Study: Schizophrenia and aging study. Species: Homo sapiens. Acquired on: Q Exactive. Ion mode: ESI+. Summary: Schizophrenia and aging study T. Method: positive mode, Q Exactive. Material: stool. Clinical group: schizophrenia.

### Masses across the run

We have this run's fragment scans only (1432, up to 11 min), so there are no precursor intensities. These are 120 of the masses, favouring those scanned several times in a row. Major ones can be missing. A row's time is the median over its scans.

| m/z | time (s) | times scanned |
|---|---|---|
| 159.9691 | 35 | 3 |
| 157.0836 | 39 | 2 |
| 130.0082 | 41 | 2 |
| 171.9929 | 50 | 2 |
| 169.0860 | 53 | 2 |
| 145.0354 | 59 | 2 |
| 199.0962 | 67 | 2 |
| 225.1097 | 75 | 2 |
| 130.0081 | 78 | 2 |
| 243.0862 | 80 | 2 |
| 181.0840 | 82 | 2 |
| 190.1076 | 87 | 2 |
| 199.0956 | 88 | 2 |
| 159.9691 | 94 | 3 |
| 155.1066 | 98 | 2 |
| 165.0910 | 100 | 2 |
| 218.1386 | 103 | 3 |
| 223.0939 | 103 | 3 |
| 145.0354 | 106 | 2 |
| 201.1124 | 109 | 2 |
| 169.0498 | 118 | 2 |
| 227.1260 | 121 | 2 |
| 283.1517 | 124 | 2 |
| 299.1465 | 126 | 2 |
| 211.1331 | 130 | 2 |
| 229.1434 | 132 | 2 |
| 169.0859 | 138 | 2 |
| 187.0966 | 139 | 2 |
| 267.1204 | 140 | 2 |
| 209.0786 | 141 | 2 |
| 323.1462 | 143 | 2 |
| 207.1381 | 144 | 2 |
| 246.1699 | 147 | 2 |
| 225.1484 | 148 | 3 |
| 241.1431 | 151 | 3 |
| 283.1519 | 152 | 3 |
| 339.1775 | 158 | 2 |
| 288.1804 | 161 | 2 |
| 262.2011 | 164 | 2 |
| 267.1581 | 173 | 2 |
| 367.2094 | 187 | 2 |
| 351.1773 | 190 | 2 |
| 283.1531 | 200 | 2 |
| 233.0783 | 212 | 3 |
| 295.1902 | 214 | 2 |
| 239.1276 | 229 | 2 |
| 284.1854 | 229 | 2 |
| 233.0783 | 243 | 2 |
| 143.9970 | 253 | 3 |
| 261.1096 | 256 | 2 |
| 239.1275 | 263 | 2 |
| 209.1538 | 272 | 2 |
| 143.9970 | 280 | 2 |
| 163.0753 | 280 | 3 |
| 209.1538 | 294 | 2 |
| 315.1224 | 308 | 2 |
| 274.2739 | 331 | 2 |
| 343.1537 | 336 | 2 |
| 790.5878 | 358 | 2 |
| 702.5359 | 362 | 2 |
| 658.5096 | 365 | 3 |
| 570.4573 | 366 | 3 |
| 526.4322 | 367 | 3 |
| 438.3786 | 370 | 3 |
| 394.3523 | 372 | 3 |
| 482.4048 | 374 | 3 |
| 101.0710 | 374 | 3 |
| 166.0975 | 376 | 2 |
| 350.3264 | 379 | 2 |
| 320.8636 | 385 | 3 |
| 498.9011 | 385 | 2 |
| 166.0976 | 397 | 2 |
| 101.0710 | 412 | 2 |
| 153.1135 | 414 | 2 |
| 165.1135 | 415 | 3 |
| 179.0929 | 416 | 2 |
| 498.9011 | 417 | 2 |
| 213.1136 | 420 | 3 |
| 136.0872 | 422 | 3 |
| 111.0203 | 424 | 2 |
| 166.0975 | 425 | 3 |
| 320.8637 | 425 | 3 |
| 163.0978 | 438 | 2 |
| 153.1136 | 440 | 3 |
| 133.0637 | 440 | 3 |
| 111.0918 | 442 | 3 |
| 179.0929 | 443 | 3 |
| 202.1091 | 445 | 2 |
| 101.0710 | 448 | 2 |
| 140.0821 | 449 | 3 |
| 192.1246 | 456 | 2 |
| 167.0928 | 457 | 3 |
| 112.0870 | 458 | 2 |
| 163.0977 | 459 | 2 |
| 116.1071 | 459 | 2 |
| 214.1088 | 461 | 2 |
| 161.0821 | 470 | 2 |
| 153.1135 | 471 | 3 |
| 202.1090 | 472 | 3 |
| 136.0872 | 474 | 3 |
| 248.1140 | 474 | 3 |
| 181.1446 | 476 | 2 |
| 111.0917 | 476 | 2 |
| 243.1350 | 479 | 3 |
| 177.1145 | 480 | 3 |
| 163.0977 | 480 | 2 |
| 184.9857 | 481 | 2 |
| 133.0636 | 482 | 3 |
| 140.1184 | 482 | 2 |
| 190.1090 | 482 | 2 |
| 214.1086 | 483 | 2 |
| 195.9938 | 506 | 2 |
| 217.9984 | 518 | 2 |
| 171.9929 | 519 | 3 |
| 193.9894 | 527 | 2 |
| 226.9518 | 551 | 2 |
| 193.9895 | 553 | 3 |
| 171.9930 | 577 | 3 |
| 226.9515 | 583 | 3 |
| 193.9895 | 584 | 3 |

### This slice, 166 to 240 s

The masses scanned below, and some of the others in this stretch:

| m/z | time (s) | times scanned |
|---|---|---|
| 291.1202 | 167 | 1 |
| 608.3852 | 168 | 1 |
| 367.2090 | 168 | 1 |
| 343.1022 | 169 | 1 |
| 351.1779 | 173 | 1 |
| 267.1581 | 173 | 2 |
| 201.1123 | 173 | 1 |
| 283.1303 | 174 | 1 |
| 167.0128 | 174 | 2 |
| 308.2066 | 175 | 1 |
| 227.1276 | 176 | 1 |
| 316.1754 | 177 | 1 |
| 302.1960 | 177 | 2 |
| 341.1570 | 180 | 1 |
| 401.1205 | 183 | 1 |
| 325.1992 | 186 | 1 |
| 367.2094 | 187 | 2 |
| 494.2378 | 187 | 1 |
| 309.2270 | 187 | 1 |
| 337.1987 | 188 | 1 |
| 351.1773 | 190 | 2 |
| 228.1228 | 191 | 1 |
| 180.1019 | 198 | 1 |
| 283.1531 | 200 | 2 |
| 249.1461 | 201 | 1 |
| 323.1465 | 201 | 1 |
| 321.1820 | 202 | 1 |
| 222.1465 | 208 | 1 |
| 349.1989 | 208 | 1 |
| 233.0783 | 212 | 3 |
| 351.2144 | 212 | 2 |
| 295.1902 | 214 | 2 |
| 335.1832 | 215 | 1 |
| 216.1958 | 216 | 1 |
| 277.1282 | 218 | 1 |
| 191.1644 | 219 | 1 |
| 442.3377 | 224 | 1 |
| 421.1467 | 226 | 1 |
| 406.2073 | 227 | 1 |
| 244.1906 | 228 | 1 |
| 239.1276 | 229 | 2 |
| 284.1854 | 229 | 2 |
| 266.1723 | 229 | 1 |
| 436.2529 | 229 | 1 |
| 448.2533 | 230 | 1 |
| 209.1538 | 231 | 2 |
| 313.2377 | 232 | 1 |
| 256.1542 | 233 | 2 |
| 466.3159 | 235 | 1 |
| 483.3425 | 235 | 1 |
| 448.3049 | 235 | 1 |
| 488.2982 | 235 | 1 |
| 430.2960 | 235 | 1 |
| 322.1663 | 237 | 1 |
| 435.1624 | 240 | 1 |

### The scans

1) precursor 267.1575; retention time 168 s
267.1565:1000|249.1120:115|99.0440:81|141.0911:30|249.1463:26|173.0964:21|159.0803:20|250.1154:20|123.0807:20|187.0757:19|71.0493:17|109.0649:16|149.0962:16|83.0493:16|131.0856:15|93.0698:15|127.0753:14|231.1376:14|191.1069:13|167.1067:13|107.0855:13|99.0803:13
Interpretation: Losses from the precursor: H2O to 249.1463, 2 H2O to 231.1376. By mass alone: 167.1067 C10H15O2+, 149.0962 C10H13O+, 141.0911 C8H13O2+, 131.0856 C10H11+, 127.0753 C7H11O2+, 123.0807 C8H11O+, 109.0649 C7H9O+, 107.0855 C8H11+, 99.0803 C6H11O+, 99.0440 C5H7O2+, 93.0698 C7H9+, 83.0493 C5H7O+, 71.0493 C4H7O+.

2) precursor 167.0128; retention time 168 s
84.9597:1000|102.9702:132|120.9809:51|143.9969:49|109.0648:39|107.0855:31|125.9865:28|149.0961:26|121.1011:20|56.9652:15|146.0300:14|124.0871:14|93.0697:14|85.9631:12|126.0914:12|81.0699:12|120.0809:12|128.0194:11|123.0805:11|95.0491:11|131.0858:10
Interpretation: Likely inorganic or metal-containing ion. Estimated probability 0.80.

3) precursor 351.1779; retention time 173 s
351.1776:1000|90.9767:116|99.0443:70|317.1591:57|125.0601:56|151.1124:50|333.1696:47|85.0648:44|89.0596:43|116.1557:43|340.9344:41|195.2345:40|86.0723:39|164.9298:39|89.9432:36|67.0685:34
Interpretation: Best ion formula, uncertain: C17H28NaO6+. This ion alone may not settle the call.

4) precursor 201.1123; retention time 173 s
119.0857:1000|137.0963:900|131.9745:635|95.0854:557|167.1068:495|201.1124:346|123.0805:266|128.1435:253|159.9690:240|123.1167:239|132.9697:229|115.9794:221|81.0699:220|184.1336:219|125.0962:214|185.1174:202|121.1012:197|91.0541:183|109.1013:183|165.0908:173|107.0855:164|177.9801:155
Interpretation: Ion C10H17O4+, likely [M+H]+ of C10H16O4; structure open. Estimated probability 0.78.
Peak formulas, by exact mass: m/z 81.0699 C6H9+ (C4H8O4 lost); m/z 91.0541 C7H7+; m/z 95.0854 C7H11+ (C3H6O4 lost); m/z 107.0855 C8H11+ (C2H6O4 lost); m/z 109.1013 C8H13+ (C2H4O4 lost); m/z 119.0857 C9H11+; m/z 121.1012 C9H13+ (CH4O4 lost); m/z 123.0805 C8H11O+ (C2H6O3 lost); m/z 123.1167 C9H15+ (CH2O4 lost); m/z 125.0962 C8H13O+ (C2H4O3 lost); m/z 137.0963 C9H13O+ (CH2O2 + H2O lost); m/z 165.0908 C10H13O2+ (2 H2O lost); m/z 201.1124 C10H17O4+ precursor

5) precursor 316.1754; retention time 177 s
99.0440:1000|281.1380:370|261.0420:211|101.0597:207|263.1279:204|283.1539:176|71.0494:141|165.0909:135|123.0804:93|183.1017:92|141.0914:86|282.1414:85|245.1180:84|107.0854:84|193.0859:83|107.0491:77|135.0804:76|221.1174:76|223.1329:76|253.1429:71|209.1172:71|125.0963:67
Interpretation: Ion C15H26NO6+, likely [M+NH4]+ of C15H22O6; structure open. Estimated probability 0.96.
Peak formulas, by exact mass: m/z 71.0494 C4H7O+; m/z 99.0440 C5H7O2+; m/z 101.0597 C5H9O2+; m/z 107.0491 C7H7O+; m/z 107.0854 C8H11+; m/z 123.0804 C8H11O+ (C7H15NO5 lost); m/z 125.0963 C8H13O+ (C7H13NO5 lost); m/z 135.0804 C9H11O+ (C6H15NO5 lost); m/z 141.0914 C8H13O2+ (C7H13NO4 lost); m/z 165.0909 C10H13O2+ (C5H13NO4 lost); m/z 183.1017 C10H15O3+ (C5H11NO3 lost); m/z 209.1172 C12H17O3+ (C3H9NO3 lost); m/z 221.1174 C13H17O3+; m/z 223.1329 C13H19O3+ (C2H7NO3 lost); m/z 245.1180 C15H17O3+; m/z 253.1429 C14H21O4+ (CH5NO2 lost); m/z 263.1279 C15H19O4+ (2 H2O + NH3 lost); m/z 281.1380 C15H21O5+ (H2O + NH3 lost)

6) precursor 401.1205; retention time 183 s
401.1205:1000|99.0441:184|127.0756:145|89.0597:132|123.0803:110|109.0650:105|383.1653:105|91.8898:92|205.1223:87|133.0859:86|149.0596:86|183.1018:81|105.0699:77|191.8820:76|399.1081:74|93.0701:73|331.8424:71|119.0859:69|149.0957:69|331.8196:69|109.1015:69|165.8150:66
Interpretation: Best ion formula, uncertain: C19H22NaO8+. Estimated probability 0.59.
Peak formulas, by exact mass: m/z 89.0597 C4H9O2+; m/z 93.0701 C7H9+; m/z 99.0441 C5H7O2+; m/z 105.0699 C8H9+; m/z 109.0650 C7H9O+; m/z 109.1015 C8H13+; m/z 119.0859 C9H11+; m/z 123.0803 C8H11O+; m/z 127.0756 C7H11O2+; m/z 133.0859 C6H13O3+; m/z 149.0596 C9H9O2+; m/z 149.0957 C10H13O+; m/z 183.1018 C10H15O3+; m/z 205.1223 C13H17O2+ (C6H5NaO6 lost); m/z 401.1205 C19H22NaO8+ precursor

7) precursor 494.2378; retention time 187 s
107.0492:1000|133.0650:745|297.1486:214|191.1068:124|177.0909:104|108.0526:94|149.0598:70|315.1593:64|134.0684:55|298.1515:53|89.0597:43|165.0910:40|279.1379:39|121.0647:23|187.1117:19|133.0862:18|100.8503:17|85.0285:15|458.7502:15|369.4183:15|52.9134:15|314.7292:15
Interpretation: Level 2: 1,7-bis(4-hydroxyphenyl)-5-[(2R,3R,4S,5S,6R)-3,4,5-trihydroxy-6-(hydroxymethyl)oxan-2-yl]oxyheptan-3-one | C25H32O9 | [M+NH4]+ | O=C(CCc1ccc(O)cc1)CC(CCc1ccc(O)cc1)OC1OC(CO)C(O)C(O)C1O Regioisomers cannot be ruled out by MS2.
Peak formulas, by exact mass: m/z 85.0285 C4H5O2+; m/z 107.0492 C7H7O+; m/z 121.0647 C8H9O+; m/z 133.0650 C9H9O+; m/z 149.0598 C9H9O2+; m/z 165.0910 C10H13O2+; m/z 177.0909 C11H13O2+; m/z 191.1068 C12H15O2+; m/z 297.1486 C19H21O3+ (C6H15NO6 lost); m/z 315.1593 C19H23O4+ (C6H13NO5 lost)

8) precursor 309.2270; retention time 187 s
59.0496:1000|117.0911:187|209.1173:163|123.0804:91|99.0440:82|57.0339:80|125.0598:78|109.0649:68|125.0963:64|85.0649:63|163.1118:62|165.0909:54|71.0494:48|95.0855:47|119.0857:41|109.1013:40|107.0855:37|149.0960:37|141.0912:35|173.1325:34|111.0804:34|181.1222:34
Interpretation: Ion C15H33O6+, likely [M+H]+ of C15H32O6; structure open. Estimated probability 0.99. Likely class: Organooxygen compounds.
Candidates for C15H32O6 [M+H]+, with the chance of each: PPG (5), CC(O)COC(C)COC(C)COC(C)COC(C)CO 16%; other 84%
Peak formulas, by exact mass: m/z 57.0339 C3H5O+; m/z 59.0496 C3H7O+; m/z 71.0494 C4H7O+; m/z 85.0649 C5H9O+; m/z 95.0855 C7H11+; m/z 99.0440 C5H7O2+; m/z 109.0649 C7H9O+; m/z 117.0911 C6H13O2+ (C9H20O4 lost); m/z 119.0857 C9H11+; m/z 123.0804 C8H11O+; m/z 125.0598 C7H9O2+; m/z 125.0963 C8H13O+; m/z 163.1118 C11H15O+; m/z 165.0909 C10H13O2+

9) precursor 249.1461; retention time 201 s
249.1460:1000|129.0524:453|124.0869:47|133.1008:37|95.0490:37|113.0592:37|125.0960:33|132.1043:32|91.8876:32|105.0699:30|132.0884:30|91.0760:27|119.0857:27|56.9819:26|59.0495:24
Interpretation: Ion C13H22NaO3+, likely [M+Na]+ of C13H22O3; structure open. This ion alone may not settle the call. Estimated probability 0.90.
Peak formulas, by exact mass: m/z 59.0495 C3H7O+ (C10H15NaO2 lost); m/z 91.0760 C4H11O2+ (C9H11NaO lost); m/z 95.0490 C6H7O+ (C7H15NaO2 lost); m/z 105.0699 C8H9+; m/z 113.0592 C6H9O2+ (C7H13NaO lost); m/z 119.0857 C9H11+; m/z 125.0960 C8H13O+ (C5H9NaO2 lost); m/z 129.0524 C4H10NaO3+ (C9H12 lost); m/z 133.1008 C10H13+; m/z 249.1460 C13H22NaO3+ precursor

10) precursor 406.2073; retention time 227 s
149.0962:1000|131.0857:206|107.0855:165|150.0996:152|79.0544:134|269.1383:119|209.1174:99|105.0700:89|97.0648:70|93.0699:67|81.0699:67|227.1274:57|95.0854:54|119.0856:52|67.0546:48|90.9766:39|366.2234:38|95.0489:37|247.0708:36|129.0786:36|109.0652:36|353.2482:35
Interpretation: Ion C18H32NO9+, likely [M+NH4]+ of C18H28O9; structure open. Estimated probability 0.95.
Candidates for C18H28O9 [M+NH4]+, with the chance of each: CC(=O)OCC(OC(C)=O)C1(C)CCC(C(C)(COC(C)=O)OC(C)=O)O1 11%; other 89%
Peak formulas, by exact mass: m/z 67.0546 C5H7+; m/z 79.0544 C6H7+; m/z 81.0699 C6H9+; m/z 93.0699 C7H9+; m/z 95.0854 C7H11+; m/z 97.0648 C6H9O+; m/z 105.0700 C8H9+; m/z 107.0855 C8H11+; m/z 119.0856 C9H11+; m/z 131.0857 C10H11+; m/z 149.0962 C10H13O+; m/z 209.1174 C12H17O3+ (C6H15NO6 lost); m/z 227.1274 C12H19O4+ (C6H13NO5 lost); m/z 269.1383 C14H21O5+ (C4H11NO4 lost)

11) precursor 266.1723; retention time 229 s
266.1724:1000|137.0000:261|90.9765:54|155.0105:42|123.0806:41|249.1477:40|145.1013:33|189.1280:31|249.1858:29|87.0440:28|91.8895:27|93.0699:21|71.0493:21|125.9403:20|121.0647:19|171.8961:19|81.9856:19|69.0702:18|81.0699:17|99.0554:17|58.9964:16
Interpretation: Best ion formula, uncertain: C13H25NNaO3+. A better scan would help confirm this.

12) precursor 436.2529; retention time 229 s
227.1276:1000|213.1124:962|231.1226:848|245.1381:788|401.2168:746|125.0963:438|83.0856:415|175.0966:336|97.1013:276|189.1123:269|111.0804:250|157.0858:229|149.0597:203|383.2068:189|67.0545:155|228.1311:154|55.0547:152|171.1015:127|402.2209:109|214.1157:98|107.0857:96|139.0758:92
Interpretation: Best ion formula, uncertain: C20H38NO9+.
Peak formulas, by exact mass: m/z 55.0547 C4H7+; m/z 67.0545 C5H7+; m/z 83.0856 C6H11+; m/z 97.1013 C7H13+; m/z 107.0857 C8H11+; m/z 111.0804 C7H11O+; m/z 125.0963 C8H13O+; m/z 139.0758 C8H11O2+; m/z 149.0597 C9H9O2+; m/z 157.0858 C8H13O3+; m/z 171.1015 C9H15O3+; m/z 175.0966 C8H15O4+; m/z 189.1123 C9H17O4+; m/z 213.1124 C11H17O4+; m/z 227.1276 C12H19O4+; m/z 231.1226 C11H19O5+; m/z 245.1381 C12H21O5+ (C8H17NO4 lost); m/z 383.2068 C20H31O7+ (2 H2O + NH3 lost); m/z 401.2168 C20H33O8+ (H2O + NH3 lost)

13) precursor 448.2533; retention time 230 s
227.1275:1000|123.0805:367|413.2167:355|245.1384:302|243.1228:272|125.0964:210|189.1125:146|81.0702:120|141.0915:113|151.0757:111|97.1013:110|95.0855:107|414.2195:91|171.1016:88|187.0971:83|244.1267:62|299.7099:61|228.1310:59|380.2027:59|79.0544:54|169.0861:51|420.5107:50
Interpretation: Best ion formula, uncertain: C21H38NO9+.
Peak formulas, by exact mass: m/z 79.0544 C6H7+; m/z 81.0702 C6H9+; m/z 95.0855 C7H11+; m/z 97.1013 C7H13+; m/z 123.0805 C8H11O+; m/z 125.0964 C8H13O+; m/z 141.0915 C8H13O2+; m/z 151.0757 C9H11O2+; m/z 169.0861 C9H13O3+; m/z 171.1016 C9H15O3+; m/z 187.0971 C9H15O4+; m/z 189.1125 C9H17O4+; m/z 227.1275 C12H19O4+; m/z 243.1228 C12H19O5+; m/z 245.1384 C12H21O5+; m/z 413.2167 C21H33O8+ (H2O + NH3 lost)

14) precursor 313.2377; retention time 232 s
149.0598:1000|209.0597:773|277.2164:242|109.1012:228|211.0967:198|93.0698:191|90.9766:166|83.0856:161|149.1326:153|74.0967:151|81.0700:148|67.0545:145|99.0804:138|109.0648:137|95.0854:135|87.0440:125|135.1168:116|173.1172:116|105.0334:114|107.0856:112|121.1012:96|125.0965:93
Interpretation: Ion C18H33O4+, likely [M+H]+ of C18H32O4; structure open. Estimated probability 0.72.
Peak formulas, by exact mass: m/z 67.0545 C5H7+; m/z 81.0700 C6H9+; m/z 83.0856 C6H11+; m/z 87.0440 C4H7O2+; m/z 93.0698 C7H9+; m/z 95.0854 C7H11+; m/z 99.0804 C6H11O+; m/z 105.0334 C7H5O+; m/z 107.0856 C8H11+; m/z 109.0648 C7H9O+; m/z 109.1012 C8H13+; m/z 121.1012 C9H13+ (C9H20O4 lost); m/z 125.0965 C8H13O+ (C10H20O3 lost); m/z 135.1168 C10H15+ (C8H18O4 lost); m/z 149.0598 C9H9O2+; m/z 149.1326 C11H17+ (C7H16O4 lost); m/z 173.1172 C9H17O3+ (C9H16O lost); m/z 277.2164 C18H29O2+ (2 H2O lost)

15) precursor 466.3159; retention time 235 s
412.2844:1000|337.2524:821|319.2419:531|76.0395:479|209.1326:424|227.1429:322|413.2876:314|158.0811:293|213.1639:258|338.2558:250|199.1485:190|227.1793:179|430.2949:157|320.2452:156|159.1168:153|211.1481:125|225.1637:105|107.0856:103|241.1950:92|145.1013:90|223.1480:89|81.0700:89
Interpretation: glycocholic acid, C26H43NO6, [M+H]+, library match (level 2). SMILES CC(CCC(=O)NCC(=O)O)C1CCC2C3C(O)CC4CC(O)CCC4(C)C3CC(O)C12C. Class: Lipids and lipid-like molecules / Steroids and steroid derivatives.
Peak formulas, by exact mass: m/z 76.0395 C2H6NO2+; m/z 81.0700 C6H9+; m/z 107.0856 C8H11+; m/z 145.1013 C11H13+; m/z 158.0811 C7H12NO3+ (piece *C(C)CCC(=O)NCC(=O)O); m/z 159.1168 C12H15+; m/z 199.1485 C15H19+; m/z 209.1326 C16H17+; m/z 211.1481 C16H19+; m/z 213.1639 C16H21+; m/z 223.1480 C17H19+; m/z 225.1637 C17H21+; m/z 227.1429 C16H19O+; m/z 227.1793 C17H23+; m/z 241.1950 C18H25+; m/z 319.2419 C24H31+; m/z 337.2524 C24H33O+; m/z 412.2844 C26H38NO3+ (3 H2O lost); m/z 430.2949 C26H40NO4+ (2 H2O lost)

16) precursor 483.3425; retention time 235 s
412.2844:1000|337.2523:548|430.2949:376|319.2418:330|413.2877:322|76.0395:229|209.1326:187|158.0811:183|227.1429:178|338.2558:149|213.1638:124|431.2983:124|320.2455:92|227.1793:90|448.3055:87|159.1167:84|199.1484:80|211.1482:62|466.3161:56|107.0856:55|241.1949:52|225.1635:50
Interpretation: Appears at about the same time as scan 15, and the two masses fit one molecule, C26H43NO6, as [M+H]+ there and [M+NH4]+ here. Putatively glycocholic acid (C26H43NO6, [M+NH4]+): CC(CCC(=O)NCC(=O)O)C1CCC2C3C(O)CC4CC(O)CCC4(C)C3CC(O)C12C. Compound class: Lipids and lipid-like molecules / Steroids and steroid derivatives.
Peak formulas, by exact mass: m/z 76.0395 C2H6NO2+; m/z 107.0856 C8H11+; m/z 158.0811 C7H12NO3+ (piece *C(C)CCC(=O)NCC(=O)O); m/z 159.1167 C12H15+; m/z 199.1484 C15H19+; m/z 209.1326 C16H17+; m/z 211.1482 C16H19+; m/z 213.1638 C16H21+; m/z 225.1635 C17H21+; m/z 227.1429 C16H19O+; m/z 227.1793 C17H23+; m/z 241.1949 C18H25+; m/z 319.2418 C24H31+; m/z 337.2523 C24H33O+; m/z 412.2844 C26H38NO3+; m/z 430.2949 C26H40NO4+ (2 H2O + NH3 lost)

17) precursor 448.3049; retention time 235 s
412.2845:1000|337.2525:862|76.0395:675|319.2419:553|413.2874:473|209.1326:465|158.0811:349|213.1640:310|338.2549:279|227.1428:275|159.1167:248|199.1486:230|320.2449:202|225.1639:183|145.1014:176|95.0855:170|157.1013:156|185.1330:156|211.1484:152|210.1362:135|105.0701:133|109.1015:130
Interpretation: Elutes with scan 15, and the two masses fit one molecule, C26H43NO6, as [M+H]+ there and [M+H-H2O]+ here. Neutral formula C26H43NO6 ([M+H-H2O]+); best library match glycocholic acid, SMILES CC(CCC(=O)NCC(=O)O)C1CCC2C3C(O)CC4CC(O)CCC4(C)C3CC(O)C12C. Belongs to Lipids and lipid-like molecules / Steroids and steroid derivatives.
Peak formulas, by exact mass: m/z 76.0395 C2H6NO2+; m/z 95.0855 C7H11+; m/z 105.0701 C8H9+; m/z 109.1015 C8H13+; m/z 145.1014 C11H13+; m/z 157.1013 C12H13+; m/z 158.0811 C7H12NO3+ (piece *C(C)CCC(=O)NCC(=O)O); m/z 159.1167 C12H15+; m/z 185.1330 C14H17+; m/z 199.1486 C15H19+; m/z 209.1326 C16H17+; m/z 211.1484 C16H19+; m/z 213.1640 C16H21+; m/z 225.1639 C17H21+; m/z 227.1428 C16H19O+; m/z 319.2419 C24H31+; m/z 337.2525 C24H33O+; m/z 412.2845 C26H38NO3+ (2 H2O lost)

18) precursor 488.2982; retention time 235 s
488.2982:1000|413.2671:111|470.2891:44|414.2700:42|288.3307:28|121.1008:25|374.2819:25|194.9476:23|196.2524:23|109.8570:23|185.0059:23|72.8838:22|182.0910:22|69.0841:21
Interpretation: Comes out with scan 15, and together they fit one molecule, C26H43NO6, as [M+H]+ there and [M+Na]+ here. [M+Na]+ of C26H43NO6; a weak lead is glycocholic acid, CC(CCC(=O)NCC(=O)O)C1CCC2C3C(O)CC4CC(O)CCC4(C)C3CC(O)C12C or something close to it. Estimated probability 0.60. Likely class: Steroids and steroid derivatives.
Candidates for C26H43NO6 [M+Na]+, with the chance of each: glycocholic acid, CC(CCC(=O)NCC(=O)O)C1CCC2C3C(O)CC4CC(O)CCC4(C)C3CC(O)C12C 29%; CC(CCC(=O)NCC(=O)O)C1CCC2C3CC(O)C4CC(O)CCC4(C)C3CC(O)C12C 14%; CC(CCC(=O)NCC(=O)O)C1CCC2C3(O)CCC4CC(O)CCC4(C)C3CC(O)C12C 5%; glycohyocholic acid, CC(CCC(=O)NCC(=O)O)C1CCC2C3C(O)C(O)C4CC(O)CCC4(C)C3CCC12C 3%; other 49%
Peak formulas, by exact mass: m/z 121.1008 C9H13+; m/z 185.0059 C5H6NaO6+; m/z 413.2671 C24H38NaO4+ (C2H5NO2 lost); m/z 470.2891 C26H41NNaO5+ (H2O lost); m/z 488.2982 C26H43NNaO6+ precursor

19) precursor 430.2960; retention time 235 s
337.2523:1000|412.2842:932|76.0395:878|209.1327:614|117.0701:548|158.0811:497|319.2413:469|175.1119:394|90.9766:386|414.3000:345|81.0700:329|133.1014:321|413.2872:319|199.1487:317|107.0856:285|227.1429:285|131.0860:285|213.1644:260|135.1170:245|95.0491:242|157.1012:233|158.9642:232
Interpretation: Comes out with scan 15, and together they fit one molecule, C26H43NO6, as [M+H]+ there and [M+H-2H2O]+ here. So this ion is probably C26H40NO4+.
Peak formulas, by exact mass: m/z 76.0395 C2H6NO2+; m/z 81.0700 C6H9+; m/z 95.0491 C6H7O+; m/z 107.0856 C8H11+; m/z 117.0701 C9H9+; m/z 131.0860 C10H11+; m/z 133.1014 C10H13+; m/z 135.1170 C10H15+; m/z 157.1012 C12H13+; m/z 158.0811 C7H12NO3+; m/z 175.1119 C12H15O+; m/z 199.1487 C15H19+; m/z 209.1327 C16H17+; m/z 213.1644 C16H21+; m/z 227.1429 C16H19O+; m/z 319.2413 C24H31+; m/z 337.2523 C24H33O+ (C2H7NO3 lost); m/z 412.2842 C26H38NO3+ (H2O lost)

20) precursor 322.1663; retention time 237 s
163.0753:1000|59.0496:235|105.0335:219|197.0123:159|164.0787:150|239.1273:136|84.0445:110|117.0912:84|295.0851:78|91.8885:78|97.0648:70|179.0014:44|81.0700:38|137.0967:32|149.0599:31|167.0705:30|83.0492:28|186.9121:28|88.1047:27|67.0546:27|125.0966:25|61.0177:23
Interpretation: By mass alone: 117.0912 C6H13O2+, 97.0648 C6H9O+, 84.0445 C4H6NO+, 59.0496 C3H7O+.

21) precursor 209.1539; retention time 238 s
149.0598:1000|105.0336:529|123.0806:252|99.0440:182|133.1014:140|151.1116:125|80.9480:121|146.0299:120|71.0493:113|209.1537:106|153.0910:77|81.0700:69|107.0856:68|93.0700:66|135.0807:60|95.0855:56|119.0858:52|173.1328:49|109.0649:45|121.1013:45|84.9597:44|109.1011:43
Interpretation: Best ion formula, uncertain: C13H21O2+. Estimated probability 0.67.
Peak formulas, by exact mass: m/z 71.0493 C4H7O+ (C9H14O lost); m/z 81.0700 C6H9+ (C7H12O2 lost); m/z 93.0700 C7H9+ (C6H12O2 lost); m/z 95.0855 C7H11+ (C6H10O2 lost); m/z 99.0440 C5H7O2+ (C8H14 lost); m/z 105.0336 C7H5O+; m/z 107.0856 C8H11+ (C5H10O2 lost); m/z 109.0649 C7H9O+ (C6H12O lost); m/z 109.1011 C8H13+ (C5H8O2 lost); m/z 119.0858 C9H11+ (C4H10O2 lost); m/z 121.1013 C9H13+ (C4H8O2 lost); m/z 123.0806 C8H11O+ (C5H10O lost); m/z 133.1014 C10H13+ (C3H8O2 lost); m/z 135.0807 C9H11O+ (C4H10O lost); m/z 151.1116 C10H15O+ (C3H6O lost); m/z 153.0910 C9H13O2+ (C4H8 lost); m/z 173.1328 C13H17+ (2 H2O lost); m/z 209.1537 C13H21O2+ precursor

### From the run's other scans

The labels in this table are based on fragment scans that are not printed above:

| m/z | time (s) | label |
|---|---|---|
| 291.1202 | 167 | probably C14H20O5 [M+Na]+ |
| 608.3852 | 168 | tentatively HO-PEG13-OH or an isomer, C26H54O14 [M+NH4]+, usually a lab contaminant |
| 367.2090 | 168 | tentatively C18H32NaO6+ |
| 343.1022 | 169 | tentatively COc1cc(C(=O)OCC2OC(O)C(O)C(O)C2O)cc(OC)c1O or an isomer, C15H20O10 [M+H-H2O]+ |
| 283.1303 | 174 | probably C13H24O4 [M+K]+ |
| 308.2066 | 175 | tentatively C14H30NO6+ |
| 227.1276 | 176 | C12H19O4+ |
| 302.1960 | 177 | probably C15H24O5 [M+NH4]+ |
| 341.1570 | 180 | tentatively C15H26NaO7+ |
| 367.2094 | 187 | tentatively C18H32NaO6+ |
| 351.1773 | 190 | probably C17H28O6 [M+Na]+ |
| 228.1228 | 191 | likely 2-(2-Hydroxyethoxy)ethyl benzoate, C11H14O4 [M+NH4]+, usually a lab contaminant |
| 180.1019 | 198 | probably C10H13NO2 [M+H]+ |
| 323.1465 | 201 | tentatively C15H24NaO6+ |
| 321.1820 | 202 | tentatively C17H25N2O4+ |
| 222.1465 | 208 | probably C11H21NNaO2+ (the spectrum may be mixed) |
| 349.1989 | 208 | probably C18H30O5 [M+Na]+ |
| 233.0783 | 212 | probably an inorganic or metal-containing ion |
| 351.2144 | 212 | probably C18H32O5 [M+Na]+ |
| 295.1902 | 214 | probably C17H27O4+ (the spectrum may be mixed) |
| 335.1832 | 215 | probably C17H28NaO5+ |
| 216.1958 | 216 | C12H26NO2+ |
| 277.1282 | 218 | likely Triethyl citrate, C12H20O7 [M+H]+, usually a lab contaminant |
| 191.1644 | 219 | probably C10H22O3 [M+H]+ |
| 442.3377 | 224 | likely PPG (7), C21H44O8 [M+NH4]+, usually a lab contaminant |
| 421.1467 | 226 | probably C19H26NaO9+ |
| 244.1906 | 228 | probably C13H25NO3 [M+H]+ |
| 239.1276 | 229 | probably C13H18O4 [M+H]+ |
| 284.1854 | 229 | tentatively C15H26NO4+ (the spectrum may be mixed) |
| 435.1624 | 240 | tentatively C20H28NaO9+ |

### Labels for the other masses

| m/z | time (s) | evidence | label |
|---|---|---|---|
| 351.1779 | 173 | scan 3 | tentatively C17H28NaO6+ |
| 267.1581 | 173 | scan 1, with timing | probably [M+H-H2O]+ of the molecule that gives 302.1960 (C15H24O5) |
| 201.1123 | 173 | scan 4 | probably C10H16O4 [M+H]+ |
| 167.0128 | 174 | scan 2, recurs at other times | probably an inorganic or metal-containing ion (perhaps background, or a peak's tail) |
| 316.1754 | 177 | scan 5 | probably C15H22O6 [M+NH4]+ |
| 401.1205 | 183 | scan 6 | tentatively C19H22NaO8+ |
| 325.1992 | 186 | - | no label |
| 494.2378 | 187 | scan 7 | putatively 1,7-bis(4-hydroxyphenyl)-5-[(2R,3R,4S,5S,6R)-3,4,5-trihydroxy-6-(hydroxymethyl)oxan-2-yl]oxyheptan-3-one or an isomer, C25H32O9 [M+NH4]+ |
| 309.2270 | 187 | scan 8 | probably C15H32O6 [M+H]+ |
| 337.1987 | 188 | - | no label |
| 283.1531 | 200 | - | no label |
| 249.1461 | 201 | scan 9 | probably C13H22O3 [M+Na]+ |
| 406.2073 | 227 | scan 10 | probably C18H28O9 [M+NH4]+ |
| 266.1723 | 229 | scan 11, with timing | probably [M+Na]+ of the molecule that gives 244.1906 (C13H25NO3) |
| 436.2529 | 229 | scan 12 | tentatively C20H38NO9+ |
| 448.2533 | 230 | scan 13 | tentatively C21H38NO9+ |
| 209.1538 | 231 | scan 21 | tentatively C13H21O2+ |
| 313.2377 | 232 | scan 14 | probably C18H32O4 [M+H]+ |
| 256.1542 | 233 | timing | probably [M+NH4]+ of the molecule that gives 239.1276 (C13H18O4) |
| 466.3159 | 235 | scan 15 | putatively glycocholic acid, C26H43NO6 [M+H]+ |
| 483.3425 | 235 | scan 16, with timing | probably [M+NH4]+ of the molecule that gives 466.3159 (putatively glycocholic acid) |
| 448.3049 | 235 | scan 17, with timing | probably [M+H-H2O]+ of the molecule that gives 466.3159 (putatively glycocholic acid) |
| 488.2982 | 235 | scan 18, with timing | probably [M+Na]+ of the molecule that gives 466.3159 (putatively glycocholic acid) |
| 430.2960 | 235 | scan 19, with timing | probably [M+H-2H2O]+ of the molecule that gives 466.3159 (putatively glycocholic acid) |
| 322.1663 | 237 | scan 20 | no label |

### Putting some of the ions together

- At 177 s, 2 masses probably come from one molecule, C15H24O5: 302.1960 [M+NH4]+ and 267.1581 [M+H-H2O]+.
- At 228 s, 2 masses probably come from one molecule, C13H25NO3: 244.1906 [M+H]+ and 266.1723 [M+Na]+.
- At 229 s, 2 masses probably come from one molecule, C13H18O4: 239.1276 [M+H]+ and 256.1542 [M+NH4]+.
- At 235 s, 5 masses probably come from one molecule, putatively glycocholic acid (C26H43NO6): 466.3159 [M+H]+, 488.2982 [M+Na]+, 483.3425 [M+NH4]+, 448.3049 [M+H-H2O]+ and 430.2960 [M+H-2H2O]+.